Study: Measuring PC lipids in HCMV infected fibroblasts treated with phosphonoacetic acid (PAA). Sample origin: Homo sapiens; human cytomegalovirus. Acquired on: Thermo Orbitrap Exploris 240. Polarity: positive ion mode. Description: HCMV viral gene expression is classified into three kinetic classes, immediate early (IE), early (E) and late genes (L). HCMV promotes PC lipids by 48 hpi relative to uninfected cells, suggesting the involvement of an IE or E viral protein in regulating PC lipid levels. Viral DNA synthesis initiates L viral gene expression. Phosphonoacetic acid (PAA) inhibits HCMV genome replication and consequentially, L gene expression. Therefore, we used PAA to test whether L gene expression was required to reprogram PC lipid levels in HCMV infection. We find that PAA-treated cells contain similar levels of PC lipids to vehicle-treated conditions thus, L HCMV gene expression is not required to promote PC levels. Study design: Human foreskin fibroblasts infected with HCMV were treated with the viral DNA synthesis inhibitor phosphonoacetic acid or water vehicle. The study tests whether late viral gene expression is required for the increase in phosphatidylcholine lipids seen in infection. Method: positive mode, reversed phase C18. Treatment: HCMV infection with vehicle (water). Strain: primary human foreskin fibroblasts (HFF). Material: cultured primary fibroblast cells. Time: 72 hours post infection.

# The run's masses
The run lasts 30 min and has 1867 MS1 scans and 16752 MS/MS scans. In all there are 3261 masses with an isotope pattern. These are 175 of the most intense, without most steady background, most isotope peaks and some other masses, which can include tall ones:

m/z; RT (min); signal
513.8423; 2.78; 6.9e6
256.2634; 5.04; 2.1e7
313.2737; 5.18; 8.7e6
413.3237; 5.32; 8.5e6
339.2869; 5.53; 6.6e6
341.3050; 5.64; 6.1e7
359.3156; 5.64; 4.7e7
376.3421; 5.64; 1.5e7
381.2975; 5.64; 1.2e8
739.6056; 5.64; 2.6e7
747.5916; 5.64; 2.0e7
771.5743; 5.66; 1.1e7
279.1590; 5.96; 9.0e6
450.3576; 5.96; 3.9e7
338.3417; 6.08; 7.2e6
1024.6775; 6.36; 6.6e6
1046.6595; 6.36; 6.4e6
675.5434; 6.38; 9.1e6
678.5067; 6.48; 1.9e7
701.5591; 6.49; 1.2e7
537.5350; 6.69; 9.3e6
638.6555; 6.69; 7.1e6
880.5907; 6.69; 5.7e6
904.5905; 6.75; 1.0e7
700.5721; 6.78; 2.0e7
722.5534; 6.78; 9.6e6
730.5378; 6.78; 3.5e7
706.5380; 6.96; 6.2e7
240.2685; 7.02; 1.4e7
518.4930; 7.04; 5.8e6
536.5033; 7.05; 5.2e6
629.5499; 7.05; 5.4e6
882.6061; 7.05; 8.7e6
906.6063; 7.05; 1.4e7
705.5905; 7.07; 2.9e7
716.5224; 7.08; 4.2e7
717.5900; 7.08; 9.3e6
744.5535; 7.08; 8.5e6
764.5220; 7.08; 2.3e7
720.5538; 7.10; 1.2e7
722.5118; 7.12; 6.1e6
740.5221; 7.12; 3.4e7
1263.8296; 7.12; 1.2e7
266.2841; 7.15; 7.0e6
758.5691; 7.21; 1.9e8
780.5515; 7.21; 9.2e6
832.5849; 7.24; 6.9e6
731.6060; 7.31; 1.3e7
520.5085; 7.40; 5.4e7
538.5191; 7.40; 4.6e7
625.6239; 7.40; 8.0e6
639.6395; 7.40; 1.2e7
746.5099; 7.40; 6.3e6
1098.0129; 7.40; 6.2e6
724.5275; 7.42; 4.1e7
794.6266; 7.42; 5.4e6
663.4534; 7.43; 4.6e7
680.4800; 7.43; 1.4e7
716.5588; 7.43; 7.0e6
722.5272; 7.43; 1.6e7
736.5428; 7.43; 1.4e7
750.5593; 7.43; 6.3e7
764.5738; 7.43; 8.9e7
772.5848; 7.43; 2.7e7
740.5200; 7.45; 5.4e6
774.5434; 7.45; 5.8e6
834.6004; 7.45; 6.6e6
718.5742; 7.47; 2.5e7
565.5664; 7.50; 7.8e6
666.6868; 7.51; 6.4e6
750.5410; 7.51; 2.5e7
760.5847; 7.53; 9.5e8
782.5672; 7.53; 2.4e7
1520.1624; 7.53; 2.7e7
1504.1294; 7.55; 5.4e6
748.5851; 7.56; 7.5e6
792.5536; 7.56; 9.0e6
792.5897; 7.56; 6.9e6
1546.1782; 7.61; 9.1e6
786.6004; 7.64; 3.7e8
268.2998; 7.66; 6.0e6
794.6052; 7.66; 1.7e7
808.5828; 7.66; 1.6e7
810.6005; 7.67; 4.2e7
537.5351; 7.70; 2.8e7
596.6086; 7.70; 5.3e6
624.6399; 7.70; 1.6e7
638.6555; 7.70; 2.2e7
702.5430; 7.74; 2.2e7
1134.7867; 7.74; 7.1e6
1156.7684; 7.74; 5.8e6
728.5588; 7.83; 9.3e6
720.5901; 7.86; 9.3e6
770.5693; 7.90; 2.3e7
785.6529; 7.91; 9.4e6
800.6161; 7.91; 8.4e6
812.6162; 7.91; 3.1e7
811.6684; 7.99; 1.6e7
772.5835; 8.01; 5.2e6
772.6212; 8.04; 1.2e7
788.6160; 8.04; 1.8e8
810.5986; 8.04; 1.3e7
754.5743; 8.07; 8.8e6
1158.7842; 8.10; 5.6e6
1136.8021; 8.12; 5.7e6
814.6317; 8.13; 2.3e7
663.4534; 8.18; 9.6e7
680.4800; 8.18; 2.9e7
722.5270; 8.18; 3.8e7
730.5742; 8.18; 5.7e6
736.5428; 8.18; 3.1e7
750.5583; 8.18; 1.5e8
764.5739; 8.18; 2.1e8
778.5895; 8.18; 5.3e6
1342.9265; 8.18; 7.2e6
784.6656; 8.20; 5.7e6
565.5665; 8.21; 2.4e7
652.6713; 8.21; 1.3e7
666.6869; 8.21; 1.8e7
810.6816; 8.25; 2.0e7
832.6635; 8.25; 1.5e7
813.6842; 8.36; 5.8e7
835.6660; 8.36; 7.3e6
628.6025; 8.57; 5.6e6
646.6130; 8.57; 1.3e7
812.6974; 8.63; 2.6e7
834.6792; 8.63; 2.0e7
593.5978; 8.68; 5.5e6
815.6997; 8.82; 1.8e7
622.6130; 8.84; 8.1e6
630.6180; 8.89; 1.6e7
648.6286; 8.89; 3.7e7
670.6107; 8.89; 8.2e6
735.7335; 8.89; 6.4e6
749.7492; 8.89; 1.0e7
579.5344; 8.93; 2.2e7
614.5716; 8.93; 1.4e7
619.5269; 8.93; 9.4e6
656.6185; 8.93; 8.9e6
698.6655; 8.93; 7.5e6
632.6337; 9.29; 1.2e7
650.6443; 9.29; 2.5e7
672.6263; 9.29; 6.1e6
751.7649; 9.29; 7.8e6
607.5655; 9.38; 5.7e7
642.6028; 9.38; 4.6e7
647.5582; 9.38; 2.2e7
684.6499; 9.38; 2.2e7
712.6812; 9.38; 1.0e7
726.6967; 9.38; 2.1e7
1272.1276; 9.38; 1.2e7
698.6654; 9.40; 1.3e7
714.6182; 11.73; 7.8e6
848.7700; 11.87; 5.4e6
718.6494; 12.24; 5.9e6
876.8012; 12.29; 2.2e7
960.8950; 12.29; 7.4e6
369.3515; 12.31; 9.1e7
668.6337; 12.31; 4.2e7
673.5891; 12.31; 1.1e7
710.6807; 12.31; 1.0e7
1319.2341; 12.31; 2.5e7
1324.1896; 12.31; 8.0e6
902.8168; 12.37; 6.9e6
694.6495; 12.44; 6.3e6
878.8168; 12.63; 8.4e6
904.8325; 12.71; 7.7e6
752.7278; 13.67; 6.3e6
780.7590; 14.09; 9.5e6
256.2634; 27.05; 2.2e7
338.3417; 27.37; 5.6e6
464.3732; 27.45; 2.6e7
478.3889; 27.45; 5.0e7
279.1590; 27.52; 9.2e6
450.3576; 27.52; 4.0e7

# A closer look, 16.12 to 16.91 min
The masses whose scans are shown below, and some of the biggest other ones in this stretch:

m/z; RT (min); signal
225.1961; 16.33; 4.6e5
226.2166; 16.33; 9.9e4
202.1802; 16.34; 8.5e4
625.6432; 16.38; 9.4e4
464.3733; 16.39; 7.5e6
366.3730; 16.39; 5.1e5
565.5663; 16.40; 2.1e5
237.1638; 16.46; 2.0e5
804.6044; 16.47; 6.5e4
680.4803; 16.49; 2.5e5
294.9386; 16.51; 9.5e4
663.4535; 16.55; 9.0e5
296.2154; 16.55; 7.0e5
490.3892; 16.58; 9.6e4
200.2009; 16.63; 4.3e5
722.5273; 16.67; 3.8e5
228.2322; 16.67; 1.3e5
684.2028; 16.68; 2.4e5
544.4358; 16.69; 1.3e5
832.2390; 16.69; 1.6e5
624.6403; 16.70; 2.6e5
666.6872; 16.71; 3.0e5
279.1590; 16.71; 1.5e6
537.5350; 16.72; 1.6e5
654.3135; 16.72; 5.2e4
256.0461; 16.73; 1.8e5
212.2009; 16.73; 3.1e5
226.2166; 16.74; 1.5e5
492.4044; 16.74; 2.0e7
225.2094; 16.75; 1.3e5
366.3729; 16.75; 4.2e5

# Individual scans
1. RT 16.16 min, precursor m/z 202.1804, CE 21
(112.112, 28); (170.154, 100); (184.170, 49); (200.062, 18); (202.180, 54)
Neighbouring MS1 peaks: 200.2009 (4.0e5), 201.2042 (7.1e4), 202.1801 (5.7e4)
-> C11H24NO2+; most likely C11H23NO2 as [M+H]+. No structure assigned.
Peak assignments:
  112.112 C7H14N+ (C4H10O2 lost)
  170.154 C10H20NO+ (CH4O lost)
  184.170 C11H22NO+ (H2O lost)
  202.180 precursor
Possible structures for C11H23NO2 [M+H]+ (probability):
  0.11 11-aminoundecanoicacid, NCCCCCCCCCCC(=O)O
  0.89 other

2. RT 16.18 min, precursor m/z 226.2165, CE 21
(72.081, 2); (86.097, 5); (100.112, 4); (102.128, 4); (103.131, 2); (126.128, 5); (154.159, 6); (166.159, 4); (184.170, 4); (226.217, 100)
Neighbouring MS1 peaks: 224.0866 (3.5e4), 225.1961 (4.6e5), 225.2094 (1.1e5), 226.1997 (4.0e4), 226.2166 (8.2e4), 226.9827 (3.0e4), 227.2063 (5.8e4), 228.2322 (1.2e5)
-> Tentative composition C14H28NO+.
Peak assignments:
  72.081 C4H10N+
  86.097 C5H12N+
  100.112 C6H14N+
  102.128 C6H16N+
  126.128 C8H16N+
  154.159 C10H20N+ (C4H8O lost)
  166.159 C11H20N+ (C3H8O lost)
  184.170 C11H22NO+ (C3H6 lost)
  226.217 precursor

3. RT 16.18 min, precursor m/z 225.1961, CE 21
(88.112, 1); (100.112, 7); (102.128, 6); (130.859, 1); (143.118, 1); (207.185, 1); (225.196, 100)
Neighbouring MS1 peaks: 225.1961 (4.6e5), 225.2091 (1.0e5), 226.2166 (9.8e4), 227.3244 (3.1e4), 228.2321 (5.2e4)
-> Best structure, with high confidence: Dicyclohexylurea, O=C(NC1CCCCC1)NC1CCCCC1 (C13H24N2O, [M+H]+). Class: Organic carbonic acids and derivatives.
Peak assignments:
  88.112 C5H14N+
  100.112 C6H14N+ (*NC1CCCCC1)
  102.128 C6H16N+
  143.118 C7H15N2O+ (*NC(=O)NC1CCCCC1)
  207.185 C13H23N2+ (H2O lost)
  225.196 precursor
Possible structures for C13H24N2O [M+H]+ (probability):
  0.92 Dicyclohexylurea, O=C(NC1CCCCC1)NC1CCCCC1
  0.08 other

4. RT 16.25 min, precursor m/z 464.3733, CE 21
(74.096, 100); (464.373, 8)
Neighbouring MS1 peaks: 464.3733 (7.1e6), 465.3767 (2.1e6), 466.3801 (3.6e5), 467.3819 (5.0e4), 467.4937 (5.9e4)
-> Tentative composition C28H50NO4+.
Peak assignments:
  74.096 C4H12N+
  464.373 precursor

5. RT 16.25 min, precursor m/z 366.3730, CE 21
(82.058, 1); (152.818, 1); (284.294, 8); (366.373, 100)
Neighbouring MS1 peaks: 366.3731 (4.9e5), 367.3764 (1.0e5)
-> Composition C24H48NO+; not identified further.
Peak assignments:
  284.294 C18H38NO+ (C6H10 lost)
  366.373 precursor
Possible structures for C24H47NO [M+H]+ (probability):
  0.14 N-cyclohexyloctadecanamide, CCCCCCCCCCCCCCCCCC(=O)NC1CCCCC1
  0.86 other

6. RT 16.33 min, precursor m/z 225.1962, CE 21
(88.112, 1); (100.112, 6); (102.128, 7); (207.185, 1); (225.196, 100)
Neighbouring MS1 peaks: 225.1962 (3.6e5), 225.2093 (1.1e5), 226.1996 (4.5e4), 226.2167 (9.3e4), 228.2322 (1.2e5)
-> Best structure, with high confidence: Dicyclohexylurea, O=C(NC1CCCCC1)NC1CCCCC1 (C13H24N2O, [M+H]+). Class: Organic carbonic acids and derivatives.
Peak assignments:
  88.112 C5H14N+
  100.112 C6H14N+ (*NC1CCCCC1)
  102.128 C6H16N+
  207.185 C13H23N2+ (H2O lost)
  225.196 precursor
Possible structures for C13H24N2O [M+H]+ (probability):
  0.92 Dicyclohexylurea, O=C(NC1CCCCC1)NC1CCCCC1
  0.08 other

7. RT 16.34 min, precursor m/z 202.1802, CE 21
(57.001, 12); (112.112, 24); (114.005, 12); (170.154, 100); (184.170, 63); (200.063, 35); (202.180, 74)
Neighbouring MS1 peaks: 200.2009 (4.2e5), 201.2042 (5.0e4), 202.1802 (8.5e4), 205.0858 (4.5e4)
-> C11H24NO2+; most likely C11H23NO2 as [M+H]+. No structure assigned.
Peak assignments:
  112.112 C7H14N+ (C4H10O2 lost)
  170.154 C10H20NO+ (CH4O lost)
  184.170 C11H22NO+ (H2O lost)
  202.180 precursor
Possible structures for C11H23NO2 [M+H]+ (probability):
  0.11 11-aminoundecanoicacid, NCCCCCCCCCCC(=O)O
  0.89 other

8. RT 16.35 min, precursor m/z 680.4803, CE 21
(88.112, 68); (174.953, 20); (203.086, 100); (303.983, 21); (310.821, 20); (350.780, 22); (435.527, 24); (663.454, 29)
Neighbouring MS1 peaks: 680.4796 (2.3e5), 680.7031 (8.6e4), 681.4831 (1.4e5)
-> Composition C42H67NO4P+; not identified further. Another ion of the same compound would help confirm this.
Peak assignments:
  203.086 C16H11+
  663.454 C42H64O4P+ (NH3 lost)

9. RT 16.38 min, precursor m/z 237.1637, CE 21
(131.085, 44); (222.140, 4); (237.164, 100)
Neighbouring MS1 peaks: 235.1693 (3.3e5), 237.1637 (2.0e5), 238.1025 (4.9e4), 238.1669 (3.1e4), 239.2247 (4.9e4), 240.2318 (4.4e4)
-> Composition C18H21+; not identified further.
Peak assignments:
  131.085 C10H11+
  237.164 precursor

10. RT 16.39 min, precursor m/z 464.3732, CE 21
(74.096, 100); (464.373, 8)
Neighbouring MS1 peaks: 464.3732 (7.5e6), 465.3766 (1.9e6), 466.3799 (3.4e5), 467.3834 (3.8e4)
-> Tentative composition C28H50NO4+.
Peak assignments:
  74.096 C4H12N+
  464.373 precursor

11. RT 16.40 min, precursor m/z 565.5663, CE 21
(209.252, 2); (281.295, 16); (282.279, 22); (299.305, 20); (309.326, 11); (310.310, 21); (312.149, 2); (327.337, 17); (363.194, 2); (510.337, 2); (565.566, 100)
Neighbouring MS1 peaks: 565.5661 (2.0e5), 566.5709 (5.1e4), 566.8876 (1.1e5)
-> Composition C36H73N2O2+; not identified further.
Peak assignments:
  281.295 C18H37N2+
  282.279 C18H36NO+
  299.305 C18H39N2O+
  309.326 C20H41N2+
  310.310 C20H40NO+
  327.337 C20H43N2O+
  565.566 precursor

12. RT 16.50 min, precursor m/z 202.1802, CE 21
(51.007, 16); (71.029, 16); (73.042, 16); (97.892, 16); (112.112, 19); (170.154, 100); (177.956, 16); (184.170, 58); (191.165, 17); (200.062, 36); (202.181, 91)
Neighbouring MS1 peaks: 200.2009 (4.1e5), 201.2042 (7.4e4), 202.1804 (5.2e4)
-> C11H24NO2+; most likely C11H23NO2 as [M+H]+. No structure assigned. A better scan would help confirm this.
Peak assignments:
  112.112 C7H14N+ (C4H10O2 lost)
  170.154 C10H20NO+ (CH4O lost)
  184.170 C11H22NO+ (H2O lost)
  202.181 precursor
Possible structures for C11H23NO2 [M+H]+ (probability):
  0.10 11-aminoundecanoicacid, NCCCCCCCCCCC(=O)O
  0.90 other

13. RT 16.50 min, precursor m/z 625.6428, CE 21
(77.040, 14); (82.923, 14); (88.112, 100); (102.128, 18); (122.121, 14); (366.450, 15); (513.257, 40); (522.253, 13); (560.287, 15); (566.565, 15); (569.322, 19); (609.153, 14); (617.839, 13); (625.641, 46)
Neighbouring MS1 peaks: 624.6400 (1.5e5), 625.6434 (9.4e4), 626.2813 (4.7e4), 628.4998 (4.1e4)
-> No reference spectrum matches. Formula: undetermined.

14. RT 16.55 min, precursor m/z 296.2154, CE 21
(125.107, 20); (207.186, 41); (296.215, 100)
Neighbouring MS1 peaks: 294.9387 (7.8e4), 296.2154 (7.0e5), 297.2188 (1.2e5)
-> Tentative composition C16H30N3S+.
Peak assignments:
  125.107 C7H13N2+
  207.186 C13H23N2+ (C3H7NS lost)
  296.215 precursor

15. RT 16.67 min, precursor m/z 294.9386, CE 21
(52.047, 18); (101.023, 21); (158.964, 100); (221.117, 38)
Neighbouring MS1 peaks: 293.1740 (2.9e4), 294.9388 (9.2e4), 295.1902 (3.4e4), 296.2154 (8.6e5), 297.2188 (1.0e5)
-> Likely salt cluster ion. A better scan would help confirm this.

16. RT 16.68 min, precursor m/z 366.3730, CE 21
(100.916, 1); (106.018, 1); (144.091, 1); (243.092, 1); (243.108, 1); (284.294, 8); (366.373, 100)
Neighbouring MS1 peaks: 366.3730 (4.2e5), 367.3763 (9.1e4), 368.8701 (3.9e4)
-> Tentative composition C24H48NO+.
Peak assignments:
  284.294 C18H38NO+ (C6H10 lost)
  366.373 precursor
Possible structures for C24H47NO [M+H]+ (probability):
  0.11 N-cyclohexyloctadecanamide, CCCCCCCCCCCCCCCCCC(=O)NC1CCCCC1
  0.89 other

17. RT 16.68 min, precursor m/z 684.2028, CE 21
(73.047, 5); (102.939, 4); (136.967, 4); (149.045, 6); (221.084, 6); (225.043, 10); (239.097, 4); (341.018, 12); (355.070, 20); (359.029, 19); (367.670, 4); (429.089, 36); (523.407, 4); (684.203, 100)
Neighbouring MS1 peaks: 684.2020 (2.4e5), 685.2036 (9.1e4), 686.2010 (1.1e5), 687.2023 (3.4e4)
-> Likely siloxane background ion.

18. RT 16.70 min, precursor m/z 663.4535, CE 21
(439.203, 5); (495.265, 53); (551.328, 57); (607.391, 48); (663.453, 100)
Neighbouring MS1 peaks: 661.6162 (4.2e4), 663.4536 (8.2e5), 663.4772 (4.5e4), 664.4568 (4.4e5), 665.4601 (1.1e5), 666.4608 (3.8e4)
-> Likely Tris(2,4-di-tert-butylphenyl)phosphate, CC(C)(C)c1ccc(OP(=O)(Oc2ccc(C(C)(C)C)cc2C(C)(C)C)Oc2ccc(C(C)(C)C)cc2C(C)(C)C)c(C(C)(C)C)c1 (C42H63O4P, [M+H]+). Class: Organic phosphoric acids and derivatives.
Peak assignments:
  439.203 C26H32O4P+
  495.265 C30H40O4P+
  551.328 C34H48O4P+
  607.391 C38H56O4P+ (C4H8 lost)
  663.453 precursor
Possible structures for C42H63O4P [M+H]+ (probability):
  0.81 Tris(2,4-di-tert-butylphenyl)phosphate, CC(C)(C)c1ccc(OP(=O)(Oc2ccc(C(C)(C)C)cc2C(C)(C)C)Oc2ccc(C(C)(C)C)cc2C(C)(C)C)c(C(C)(C)C)c1
  0.19 other

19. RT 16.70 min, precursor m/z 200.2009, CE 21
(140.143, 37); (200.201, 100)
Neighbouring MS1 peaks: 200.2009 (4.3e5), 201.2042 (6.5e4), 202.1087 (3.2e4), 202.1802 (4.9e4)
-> C12H26NO+; most likely C12H25NO as [M+H]+. No structure assigned.
Peak assignments:
  140.143 C9H18N+ (C3H8O lost)
  200.201 precursor

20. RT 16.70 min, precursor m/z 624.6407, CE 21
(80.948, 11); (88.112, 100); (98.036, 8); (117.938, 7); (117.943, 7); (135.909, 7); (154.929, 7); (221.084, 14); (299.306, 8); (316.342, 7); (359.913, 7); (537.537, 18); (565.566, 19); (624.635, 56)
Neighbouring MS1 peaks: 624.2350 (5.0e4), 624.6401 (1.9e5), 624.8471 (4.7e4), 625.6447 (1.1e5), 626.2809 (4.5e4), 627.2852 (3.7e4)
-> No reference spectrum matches. Tentative formulas, best first: C39H82N3O2+, score 0.22. Mass differences fit C3H9N to 565.566.

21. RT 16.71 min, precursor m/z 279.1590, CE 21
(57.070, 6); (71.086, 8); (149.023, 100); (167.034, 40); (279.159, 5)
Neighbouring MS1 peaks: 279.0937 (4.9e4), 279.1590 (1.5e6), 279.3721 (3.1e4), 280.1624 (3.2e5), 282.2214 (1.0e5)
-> Tentatively MEHP, CCCCC(CC)COC(=O)c1ccccc1C(=O)O (C16H22O4, [M+H]+). Class: Benzene and substituted derivatives.
Peak assignments:
  57.070 C4H9+
  71.086 C5H11+
  149.023 C8H5O3+
  167.034 C8H7O4+
  279.159 precursor
Possible structures for C16H22O4 [M+H]+ (probability):
  0.67 MEHP, CCCCC(CC)COC(=O)c1ccccc1C(=O)O
  0.04 Octyl hydrogen phthalate, CCCCCCCCOC(=O)c1ccccc1C(=O)O
  0.29 other

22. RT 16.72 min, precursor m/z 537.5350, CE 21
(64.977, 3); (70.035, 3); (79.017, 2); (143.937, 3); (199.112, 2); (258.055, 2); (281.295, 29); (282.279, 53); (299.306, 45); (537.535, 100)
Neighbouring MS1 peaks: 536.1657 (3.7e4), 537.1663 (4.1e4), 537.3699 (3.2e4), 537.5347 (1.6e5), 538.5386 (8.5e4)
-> [M+H]+ of C34H68N2O2; probably N-[2-(hexadecanoylamino)ethyl]hexadecanamide, CCCCCCCCCCCCCCCC(=O)NCCNC(=O)CCCCCCCCCCCCCCC or a near isomer. Class: Fatty Acyls.
Peak assignments:
  79.017 C5H3O+
  281.295 C18H37N2+
  282.279 C18H36NO+
  299.306 C18H39N2O+
  537.535 precursor

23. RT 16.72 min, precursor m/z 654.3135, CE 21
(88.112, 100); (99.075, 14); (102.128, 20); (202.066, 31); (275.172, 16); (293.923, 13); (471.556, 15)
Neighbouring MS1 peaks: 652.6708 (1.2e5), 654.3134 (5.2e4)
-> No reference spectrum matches. Formula: undetermined.

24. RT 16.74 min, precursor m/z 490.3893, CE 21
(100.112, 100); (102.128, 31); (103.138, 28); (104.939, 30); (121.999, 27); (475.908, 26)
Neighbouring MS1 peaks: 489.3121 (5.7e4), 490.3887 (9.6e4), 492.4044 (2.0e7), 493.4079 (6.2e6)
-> Tentative composition C30H52NO4+. A better scan would help confirm this.
Peak assignments:
  100.112 C6H14N+
  102.128 C6H16N+

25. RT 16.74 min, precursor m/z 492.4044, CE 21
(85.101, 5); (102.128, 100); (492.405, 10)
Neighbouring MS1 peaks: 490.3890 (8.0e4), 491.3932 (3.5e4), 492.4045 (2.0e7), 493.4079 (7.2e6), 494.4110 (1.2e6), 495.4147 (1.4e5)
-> Tentatively CCCCCCNC(=O)CCC(C)C1CCC2C3C(O)CC4CC(O)CCC4(C)C3CC(O)C12C (C30H53NO4, [M+H]+).
Peak assignments:
  85.101 C6H13+
  102.128 C6H16N+
  492.405 precursor
Possible structures for C30H53NO4 [M+H]+ (probability):
  0.51 CCCCCCNC(=O)CCC(C)C1CCC2C3C(O)CC4CC(O)CCC4(C)C3CC(O)C12C
  0.04 CCCCCCNC(=O)CCC(C)C1CCC2C3C(O)C(O)C4CC(O)CCC4(C)C3CCC12C (in silico)
  0.45 other

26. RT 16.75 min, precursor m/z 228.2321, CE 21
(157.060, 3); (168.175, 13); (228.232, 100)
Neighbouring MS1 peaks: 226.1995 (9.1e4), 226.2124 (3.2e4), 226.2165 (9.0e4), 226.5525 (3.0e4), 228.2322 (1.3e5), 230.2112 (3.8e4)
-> Composition C14H30NO+; not identified further. A better scan would help confirm this.
Peak assignments:
  168.175 C11H22N+ (C3H8O lost)
  228.232 precursor

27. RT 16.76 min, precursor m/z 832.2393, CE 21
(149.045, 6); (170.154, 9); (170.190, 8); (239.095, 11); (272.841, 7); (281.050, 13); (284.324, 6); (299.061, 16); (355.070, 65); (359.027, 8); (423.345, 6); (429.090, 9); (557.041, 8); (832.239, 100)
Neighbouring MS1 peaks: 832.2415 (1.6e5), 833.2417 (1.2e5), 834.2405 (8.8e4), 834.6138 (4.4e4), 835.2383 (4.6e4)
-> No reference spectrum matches. Formula: undetermined.

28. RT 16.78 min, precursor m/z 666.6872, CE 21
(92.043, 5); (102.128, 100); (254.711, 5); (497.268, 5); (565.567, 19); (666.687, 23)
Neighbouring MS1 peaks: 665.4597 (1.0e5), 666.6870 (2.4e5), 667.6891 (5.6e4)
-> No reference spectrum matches. Tentative formulas, best first: C42H88N3O2+, score 0.33.

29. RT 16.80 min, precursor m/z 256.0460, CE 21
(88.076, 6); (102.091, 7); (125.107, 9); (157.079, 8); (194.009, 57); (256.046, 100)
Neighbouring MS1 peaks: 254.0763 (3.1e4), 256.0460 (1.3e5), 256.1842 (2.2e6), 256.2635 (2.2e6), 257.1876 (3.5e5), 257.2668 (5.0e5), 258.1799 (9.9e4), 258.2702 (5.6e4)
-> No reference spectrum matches. Tentative formulas, best first: C11H14NO2S2+, score 0.42. The spectrum may be mixed.

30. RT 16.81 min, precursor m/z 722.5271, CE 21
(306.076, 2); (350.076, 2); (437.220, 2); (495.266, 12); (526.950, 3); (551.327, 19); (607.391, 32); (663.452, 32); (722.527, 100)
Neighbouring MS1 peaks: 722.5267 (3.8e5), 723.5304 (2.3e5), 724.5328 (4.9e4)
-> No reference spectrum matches. Tentative formulas, best first: C45H73NO4P+, score 0.29.

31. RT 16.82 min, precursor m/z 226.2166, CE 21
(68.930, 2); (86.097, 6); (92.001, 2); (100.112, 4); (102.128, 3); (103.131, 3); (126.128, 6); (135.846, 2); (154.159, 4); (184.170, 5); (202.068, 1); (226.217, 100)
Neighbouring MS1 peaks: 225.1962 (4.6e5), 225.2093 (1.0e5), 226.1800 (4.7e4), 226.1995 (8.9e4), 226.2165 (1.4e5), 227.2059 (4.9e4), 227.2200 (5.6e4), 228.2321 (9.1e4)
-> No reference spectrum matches. Formula: undetermined. Mass differences fit C3H6 to 184.170.

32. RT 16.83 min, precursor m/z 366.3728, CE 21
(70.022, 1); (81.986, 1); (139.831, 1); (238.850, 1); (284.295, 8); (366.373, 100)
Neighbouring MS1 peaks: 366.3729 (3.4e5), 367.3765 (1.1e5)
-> Tentative composition C24H48NO+.
Peak assignments:
  284.295 C18H38NO+ (C6H10 lost)
  366.373 precursor
Possible structures for C24H47NO [M+H]+ (probability):
  0.14 N-cyclohexyloctadecanamide, CCCCCCCCCCCCCCCCCC(=O)NC1CCCCC1
  0.86 other

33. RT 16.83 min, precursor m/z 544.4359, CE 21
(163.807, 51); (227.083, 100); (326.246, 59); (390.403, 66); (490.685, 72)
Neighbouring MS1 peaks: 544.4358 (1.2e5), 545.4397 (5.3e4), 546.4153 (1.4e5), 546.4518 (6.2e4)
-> Tentative composition C34H58NO4+.

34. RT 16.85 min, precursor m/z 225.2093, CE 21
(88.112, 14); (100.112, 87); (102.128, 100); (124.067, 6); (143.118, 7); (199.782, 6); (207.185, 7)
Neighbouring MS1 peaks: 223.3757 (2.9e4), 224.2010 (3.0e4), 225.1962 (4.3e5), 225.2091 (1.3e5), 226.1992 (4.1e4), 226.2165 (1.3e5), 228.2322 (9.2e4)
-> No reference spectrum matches. Formula: undetermined. The spectrum may be mixed.

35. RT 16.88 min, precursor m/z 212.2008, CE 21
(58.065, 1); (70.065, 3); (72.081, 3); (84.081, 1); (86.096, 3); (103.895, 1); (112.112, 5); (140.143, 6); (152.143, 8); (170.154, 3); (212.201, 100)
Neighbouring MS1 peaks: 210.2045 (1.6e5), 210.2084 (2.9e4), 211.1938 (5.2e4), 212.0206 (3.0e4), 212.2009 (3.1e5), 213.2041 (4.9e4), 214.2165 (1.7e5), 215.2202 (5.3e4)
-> Composition C13H26NO+; not identified further.
Peak assignments:
  58.065 C3H8N+
  70.065 C4H8N+
  72.081 C4H10N+
  84.081 C5H10N+
  86.096 C5H12N+
  112.112 C7H14N+
  140.143 C9H18N+ (C4H8O lost)
  152.143 C10H18N+ (C3H8O lost)
  170.154 C10H20NO+ (C3H6 lost)
  212.201 precursor

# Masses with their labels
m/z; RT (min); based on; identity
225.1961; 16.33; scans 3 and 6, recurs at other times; Dicyclohexylurea, C13H24N2O [M+H]+, usually a lab contaminant (perhaps background, or a peak's tail)
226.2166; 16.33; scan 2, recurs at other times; tentatively C14H28NO+ (perhaps background, or a peak's tail)
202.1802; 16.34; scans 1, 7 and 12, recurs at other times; probably C11H23NO2 [M+H]+ (perhaps background, or a peak's tail)
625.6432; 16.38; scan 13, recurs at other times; unassigned (perhaps background, or a peak's tail)
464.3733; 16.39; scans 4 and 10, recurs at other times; tentatively C28H50NO4+ (perhaps background, or a peak's tail)
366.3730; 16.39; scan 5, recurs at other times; C24H48NO+ (perhaps background, or a peak's tail)
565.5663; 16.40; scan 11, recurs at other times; C36H73N2O2+ (perhaps background, or a peak's tail)
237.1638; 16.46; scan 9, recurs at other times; C18H21+ (perhaps background, or a peak's tail)
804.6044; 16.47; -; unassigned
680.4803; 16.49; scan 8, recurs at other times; probably C42H67NO4P+ (perhaps background, or a peak's tail)
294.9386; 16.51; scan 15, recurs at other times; probably a salt cluster ion (perhaps background, or a peak's tail)
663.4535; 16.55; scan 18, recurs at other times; likely Tris(2,4-di-tert-butylphenyl)phosphate, C42H63O4P [M+H]+, usually a lab contaminant (perhaps background, or a peak's tail)
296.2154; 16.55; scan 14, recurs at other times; tentatively C16H30N3S+ (perhaps background, or a peak's tail)
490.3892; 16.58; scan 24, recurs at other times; tentatively C30H52NO4+ (perhaps background, or a peak's tail)
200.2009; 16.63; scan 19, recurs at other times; probably C12H25NO [M+H]+ (perhaps background, or a peak's tail)
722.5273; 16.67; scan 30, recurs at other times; unassigned (perhaps background, or a peak's tail)
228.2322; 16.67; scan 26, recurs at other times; probably C14H30NO+ (perhaps background, or a peak's tail)
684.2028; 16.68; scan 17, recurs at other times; probably a siloxane background ion (perhaps background, or a peak's tail)
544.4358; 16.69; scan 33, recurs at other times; tentatively C34H58NO4+ (perhaps background, or a peak's tail)
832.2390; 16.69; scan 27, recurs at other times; unassigned (perhaps background, or a peak's tail)
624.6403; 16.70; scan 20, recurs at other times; unassigned (perhaps background, or a peak's tail)
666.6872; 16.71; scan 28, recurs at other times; unassigned (perhaps background, or a peak's tail)
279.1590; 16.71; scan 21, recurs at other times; tentatively MEHP, C16H22O4 [M+H]+, usually a lab contaminant (perhaps background, or a peak's tail)
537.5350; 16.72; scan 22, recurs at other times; likely N-[2-(hexadecanoylamino)ethyl]hexadecanamide or an isomer, C34H68N2O2 [M+H]+, usually a lab contaminant (perhaps background, or a peak's tail)
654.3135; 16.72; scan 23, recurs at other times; unassigned (perhaps background, or a peak's tail)
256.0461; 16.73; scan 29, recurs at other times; unassigned (perhaps background, or a peak's tail)
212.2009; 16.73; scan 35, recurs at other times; C13H26NO+ (perhaps background, or a peak's tail)
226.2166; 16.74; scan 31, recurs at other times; unassigned (perhaps background, or a peak's tail)
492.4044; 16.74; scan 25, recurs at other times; tentatively CCCCCCNC(=O)CCC(C)C1CCC2C3C(O)CC4CC(O)CCC4(C)C3CC(O)C12C, C30H53NO4 [M+H]+ (perhaps background, or a peak's tail)
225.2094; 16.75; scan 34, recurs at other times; unassigned (perhaps background, or a peak's tail)
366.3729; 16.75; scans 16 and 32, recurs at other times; tentatively C24H48NO+ (perhaps background, or a peak's tail)